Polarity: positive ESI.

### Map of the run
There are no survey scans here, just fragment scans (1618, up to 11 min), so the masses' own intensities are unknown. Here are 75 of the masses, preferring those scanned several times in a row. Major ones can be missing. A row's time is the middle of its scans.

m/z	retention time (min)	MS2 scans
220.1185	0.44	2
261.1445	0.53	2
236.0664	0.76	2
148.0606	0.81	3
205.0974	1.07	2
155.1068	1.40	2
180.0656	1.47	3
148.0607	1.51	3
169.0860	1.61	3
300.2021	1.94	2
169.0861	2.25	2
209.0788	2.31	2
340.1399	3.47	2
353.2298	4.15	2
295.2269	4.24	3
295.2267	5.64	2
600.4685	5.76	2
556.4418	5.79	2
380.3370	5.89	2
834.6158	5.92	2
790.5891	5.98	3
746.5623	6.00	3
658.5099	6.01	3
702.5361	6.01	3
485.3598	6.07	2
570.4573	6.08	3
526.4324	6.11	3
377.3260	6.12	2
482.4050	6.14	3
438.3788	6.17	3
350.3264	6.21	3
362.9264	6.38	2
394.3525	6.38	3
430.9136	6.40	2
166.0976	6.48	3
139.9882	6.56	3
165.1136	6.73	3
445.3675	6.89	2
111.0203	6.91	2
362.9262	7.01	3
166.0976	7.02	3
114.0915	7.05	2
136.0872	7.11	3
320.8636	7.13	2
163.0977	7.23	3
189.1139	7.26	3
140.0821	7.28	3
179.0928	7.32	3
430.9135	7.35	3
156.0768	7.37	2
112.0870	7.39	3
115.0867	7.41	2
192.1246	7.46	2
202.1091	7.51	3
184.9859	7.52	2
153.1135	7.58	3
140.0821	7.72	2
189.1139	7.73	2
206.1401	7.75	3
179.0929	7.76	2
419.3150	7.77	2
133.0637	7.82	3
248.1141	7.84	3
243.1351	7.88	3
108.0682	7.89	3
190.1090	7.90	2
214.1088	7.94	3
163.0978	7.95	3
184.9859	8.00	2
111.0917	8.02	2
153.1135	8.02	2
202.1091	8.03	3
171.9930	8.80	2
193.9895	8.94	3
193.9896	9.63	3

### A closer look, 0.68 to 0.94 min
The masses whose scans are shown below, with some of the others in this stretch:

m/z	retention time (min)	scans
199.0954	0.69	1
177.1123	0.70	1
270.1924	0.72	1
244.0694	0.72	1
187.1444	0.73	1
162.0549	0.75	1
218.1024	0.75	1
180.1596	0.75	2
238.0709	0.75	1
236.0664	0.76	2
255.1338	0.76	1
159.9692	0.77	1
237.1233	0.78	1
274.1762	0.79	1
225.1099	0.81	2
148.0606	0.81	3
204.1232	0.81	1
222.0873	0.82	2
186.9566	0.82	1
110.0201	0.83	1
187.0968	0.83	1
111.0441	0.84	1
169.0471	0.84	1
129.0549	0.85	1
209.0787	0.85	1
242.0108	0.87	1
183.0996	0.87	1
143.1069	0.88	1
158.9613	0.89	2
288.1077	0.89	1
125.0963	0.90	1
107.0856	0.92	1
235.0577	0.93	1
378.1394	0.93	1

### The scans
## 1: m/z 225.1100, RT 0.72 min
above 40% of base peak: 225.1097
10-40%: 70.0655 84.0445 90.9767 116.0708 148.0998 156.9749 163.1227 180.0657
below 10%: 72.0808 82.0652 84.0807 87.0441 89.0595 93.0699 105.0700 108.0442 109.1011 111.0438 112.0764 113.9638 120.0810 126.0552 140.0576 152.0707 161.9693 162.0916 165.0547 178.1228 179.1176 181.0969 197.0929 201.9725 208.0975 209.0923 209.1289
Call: Small ions: 152.0707 C8H10NO2+, 120.0810 C8H10N+, 116.0708 C5H10NO2+, 111.0438 C6H7O2+, 109.1011 C8H13+, 89.0595 C4H9O2+, 87.0441 C4H7O2+, 84.0807 C5H10N+, 82.0652 C5H8N+, 72.0808 C4H10N+, 70.0655 C4H8N+. Commonly read as 120.0810 (phenylalanine immonium), 89.0595 (polyethylene glycol unit), 84.0807 (lysine or pipecolate immonium), though other structures fit.

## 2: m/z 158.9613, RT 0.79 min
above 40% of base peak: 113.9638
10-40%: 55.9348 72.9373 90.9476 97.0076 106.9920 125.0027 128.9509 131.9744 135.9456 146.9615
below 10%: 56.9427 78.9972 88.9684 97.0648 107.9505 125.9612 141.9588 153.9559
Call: Reads as salt cluster ion.

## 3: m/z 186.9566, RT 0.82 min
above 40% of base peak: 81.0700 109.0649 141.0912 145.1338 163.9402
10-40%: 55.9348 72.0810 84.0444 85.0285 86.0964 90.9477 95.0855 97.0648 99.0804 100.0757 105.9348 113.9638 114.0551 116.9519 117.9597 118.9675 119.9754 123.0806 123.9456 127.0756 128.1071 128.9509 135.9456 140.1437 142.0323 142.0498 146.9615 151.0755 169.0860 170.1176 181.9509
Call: Reads as inorganic or metal-containing ion.

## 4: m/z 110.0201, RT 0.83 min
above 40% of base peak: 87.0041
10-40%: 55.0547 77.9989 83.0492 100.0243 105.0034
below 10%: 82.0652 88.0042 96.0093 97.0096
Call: Reads as inorganic or metal-containing ion. This scan alone may not settle the call.

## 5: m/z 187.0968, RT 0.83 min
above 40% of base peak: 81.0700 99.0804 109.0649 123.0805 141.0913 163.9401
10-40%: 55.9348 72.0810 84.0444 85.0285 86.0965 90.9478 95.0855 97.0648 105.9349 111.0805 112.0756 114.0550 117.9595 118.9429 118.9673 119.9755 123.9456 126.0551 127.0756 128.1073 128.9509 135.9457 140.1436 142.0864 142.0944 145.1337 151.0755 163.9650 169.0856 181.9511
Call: Losses from the precursor: H2O to 169.0856, CH2O2 to 141.0913, C2H4O2 to 127.0756, CH2O2 + H2O to 123.0805. Small ions: 142.0864 C7H12NO2+, 141.0913 C8H13O2+, 127.0756 C7H11O2+, 126.0551 C6H8NO2+, 123.0805 C8H11O+, 114.0550 C5H8NO2+, 112.0756 C6H10NO+, 111.0805 C7H11O+, 109.0649 C7H9O+, 99.0804 C6H11O+, 97.0648 C6H9O+, 95.0855 C7H11+, 85.0285 C4H5O2+, 81.0700 C6H9+.

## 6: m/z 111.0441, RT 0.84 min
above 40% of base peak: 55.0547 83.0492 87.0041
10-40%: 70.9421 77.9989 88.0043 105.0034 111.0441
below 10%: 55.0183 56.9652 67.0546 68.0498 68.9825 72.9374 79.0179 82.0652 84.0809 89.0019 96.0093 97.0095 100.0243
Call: C6H7O2+; most likely C6H6O2 as [M+H]+. No structure assigned.

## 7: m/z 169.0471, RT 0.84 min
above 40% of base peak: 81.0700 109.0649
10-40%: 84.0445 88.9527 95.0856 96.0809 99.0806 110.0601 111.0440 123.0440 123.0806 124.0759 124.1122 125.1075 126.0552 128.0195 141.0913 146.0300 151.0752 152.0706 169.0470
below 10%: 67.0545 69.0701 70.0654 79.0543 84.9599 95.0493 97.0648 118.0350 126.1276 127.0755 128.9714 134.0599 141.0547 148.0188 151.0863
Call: C6H10NaO4+; most likely C6H10O4 as [M+Na]+. No structure assigned. Much of the strong signal is not assigned to this ion.

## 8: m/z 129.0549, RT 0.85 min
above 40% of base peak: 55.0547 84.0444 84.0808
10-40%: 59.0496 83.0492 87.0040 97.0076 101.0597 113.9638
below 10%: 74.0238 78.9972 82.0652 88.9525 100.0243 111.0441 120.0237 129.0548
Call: Losses from the precursor: CO to 101.0597, CH2O2 to 83.0492, C2H2O3 to 55.0547. Small ions: 111.0441 C6H7O2+, 101.0597 C5H9O2+, 84.0444 C4H6NO+, 83.0492 C5H7O+, 74.0238 C2H4NO2+, 59.0496 C3H7O+, 55.0547 C4H7+. Commonly read as 84.0444 (glutamate or glutamine fragment), though other structures fit.

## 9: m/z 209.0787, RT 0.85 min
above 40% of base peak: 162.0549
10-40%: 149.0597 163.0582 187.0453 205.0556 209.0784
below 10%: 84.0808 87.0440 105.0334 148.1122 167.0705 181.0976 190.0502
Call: Ion formula C9H14NaO4+; adduct and structure open. This ion alone may not settle the call. Much of the strong signal is not assigned to this ion.

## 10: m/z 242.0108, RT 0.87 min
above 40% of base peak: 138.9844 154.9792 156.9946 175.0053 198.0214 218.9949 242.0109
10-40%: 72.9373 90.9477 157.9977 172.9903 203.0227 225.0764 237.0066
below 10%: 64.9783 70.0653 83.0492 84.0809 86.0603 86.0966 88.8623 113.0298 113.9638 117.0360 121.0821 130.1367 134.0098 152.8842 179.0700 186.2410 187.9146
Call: Reads as iron adduct ion (FeC8H12NO4+).

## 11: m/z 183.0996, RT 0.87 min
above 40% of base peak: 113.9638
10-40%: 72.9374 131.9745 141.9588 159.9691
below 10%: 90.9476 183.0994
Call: Reads as inorganic or metal-containing ion.

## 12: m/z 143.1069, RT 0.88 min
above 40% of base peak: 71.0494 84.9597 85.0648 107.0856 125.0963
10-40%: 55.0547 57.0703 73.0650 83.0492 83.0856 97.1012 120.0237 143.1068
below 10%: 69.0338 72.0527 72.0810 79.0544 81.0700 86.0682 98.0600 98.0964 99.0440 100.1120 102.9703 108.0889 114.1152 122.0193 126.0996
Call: C8H15O2+; most likely C8H14O2 as [M+H]+. No structure assigned.
Peak assignments: 143.1068 precursor | 125.0963 C8H13O+ (loss of H2O) | 107.0856 C8H11+ (loss of 2 H2O) | 99.0440 C5H7O2+ (loss of C3H8) | 97.1012 C7H13+ (loss of CH2O2) | 85.0648 C5H9O+ (loss of C3H6O) | 83.0856 C6H11+ (loss of C2H4O2) | 83.0492 C5H7O+ (loss of C3H8O) | 81.0700 C6H9+ (loss of C2H6O2) | 79.0544 C6H7+ | 73.0650 C4H9O+ (loss of C4H6O) | 71.0494 C4H7O+ (loss of C4H8O) | 69.0338 C4H5O+ (loss of C4H10O) | 57.0703 C4H9+ (loss of C4H6O2) | 55.0547 C4H7+ (loss of C4H8O2)

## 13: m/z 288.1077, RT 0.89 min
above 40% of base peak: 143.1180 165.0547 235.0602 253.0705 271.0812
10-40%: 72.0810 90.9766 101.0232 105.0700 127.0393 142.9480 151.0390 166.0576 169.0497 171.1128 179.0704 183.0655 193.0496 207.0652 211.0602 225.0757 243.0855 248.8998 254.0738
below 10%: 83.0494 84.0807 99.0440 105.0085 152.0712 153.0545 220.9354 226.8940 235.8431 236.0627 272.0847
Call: Ion formula C12H18NO7+; adduct and structure open.
Peak assignments: 271.0812 C12H15O7+ (loss of NH3) | 253.0705 C12H13O6+ (loss of H2O + NH3) | 235.0602 C12H11O5+ (loss of 2 H2O + NH3) | 225.0757 C11H13O5+ (loss of CH5NO2) | 211.0602 C10H11O5+ (loss of C2H7NO2) | 207.0652 C11H11O4+ | 193.0496 C10H9O4+ | 183.0655 C9H11O4+ | 179.0704 C10H11O3+ | 169.0497 C8H9O4+ | 165.0547 C9H9O3+ | 153.0545 C8H9O3+ | 152.0712 C8H10NO2+ | 151.0390 C8H7O3+ | 127.0393 C6H7O3+ | 105.0700 C8H9+ | 101.0232 C4H5O3+ | 99.0440 C5H7O2+ | 83.0494 C5H7O+

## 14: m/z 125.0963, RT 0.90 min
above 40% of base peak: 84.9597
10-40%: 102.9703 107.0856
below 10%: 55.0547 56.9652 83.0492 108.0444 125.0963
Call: Elutes with scan 12, and the two masses fit one molecule, C8H14O2, as [M+H]+ there and [M+H-H2O]+ here. The ion is then C8H13O+.

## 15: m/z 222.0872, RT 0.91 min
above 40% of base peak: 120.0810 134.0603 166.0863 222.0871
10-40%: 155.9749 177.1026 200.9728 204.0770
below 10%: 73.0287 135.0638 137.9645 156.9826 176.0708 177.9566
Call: Ion formula probably C10H12N3O3+.
Peak assignments: 222.0871 precursor | 204.0770 C10H10N3O2+ (loss of H2O) | 166.0863 C9H12NO2+ (loss of CN2O) | 134.0603 C8H8NO+ (loss of C2H4N2O2) | 120.0810 C8H10N+ | 73.0287 C3H5O2+

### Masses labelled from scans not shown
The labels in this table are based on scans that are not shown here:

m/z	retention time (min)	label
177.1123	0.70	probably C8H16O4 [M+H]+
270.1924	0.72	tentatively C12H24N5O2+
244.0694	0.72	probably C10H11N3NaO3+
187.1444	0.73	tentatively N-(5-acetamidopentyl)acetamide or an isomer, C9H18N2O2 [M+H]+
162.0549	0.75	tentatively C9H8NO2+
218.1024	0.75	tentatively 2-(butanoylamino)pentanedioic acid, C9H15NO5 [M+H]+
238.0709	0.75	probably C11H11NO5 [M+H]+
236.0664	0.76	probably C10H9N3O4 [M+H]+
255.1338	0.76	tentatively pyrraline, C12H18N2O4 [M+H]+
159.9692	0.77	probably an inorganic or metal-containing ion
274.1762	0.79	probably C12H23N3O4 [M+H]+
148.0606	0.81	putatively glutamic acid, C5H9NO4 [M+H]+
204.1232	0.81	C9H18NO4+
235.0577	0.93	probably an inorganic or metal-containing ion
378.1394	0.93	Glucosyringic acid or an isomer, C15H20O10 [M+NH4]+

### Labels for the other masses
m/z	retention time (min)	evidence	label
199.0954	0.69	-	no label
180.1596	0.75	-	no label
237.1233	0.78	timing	probably [M+H-H2O]+ of the molecule that gives 255.1338 (tentatively pyrraline)
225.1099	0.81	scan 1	no label
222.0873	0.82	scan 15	tentatively C10H12N3O3+
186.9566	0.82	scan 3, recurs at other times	probably an inorganic or metal-containing ion (perhaps background, or a peak's tail)
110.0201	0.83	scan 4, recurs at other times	probably an inorganic or metal-containing ion (perhaps background, or a peak's tail)
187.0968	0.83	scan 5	no label
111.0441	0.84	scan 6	probably C6H6O2 [M+H]+
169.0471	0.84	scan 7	probably C6H10O4 [M+Na]+ (the spectrum may be mixed)
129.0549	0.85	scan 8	no label
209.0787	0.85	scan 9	probably C9H14NaO4+ (the spectrum may be mixed)
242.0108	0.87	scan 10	probably an iron adduct ion
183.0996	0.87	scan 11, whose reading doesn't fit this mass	no label
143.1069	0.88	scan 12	probably C8H14O2 [M+H]+
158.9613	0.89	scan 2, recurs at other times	probably a salt cluster ion (perhaps background, or a peak's tail)
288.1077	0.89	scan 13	C12H18NO7+
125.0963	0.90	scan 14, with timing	probably [M+H-H2O]+ of the molecule that gives 143.1069 (C8H14O2)
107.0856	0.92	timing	probably [M+H-2H2O]+ of the molecule that gives 143.1069 (C8H14O2)

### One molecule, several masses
- At 0.76 min, 2 masses probably come from one molecule, tentatively pyrraline (C12H18N2O4): 255.1338 [M+H]+ and 237.1233 [M+H-H2O]+.
- At 0.88 min, 3 masses probably come from one molecule, C8H14O2: 143.1069 [M+H]+, 125.0963 [M+H-H2O]+ and 107.0856 [M+H-2H2O]+.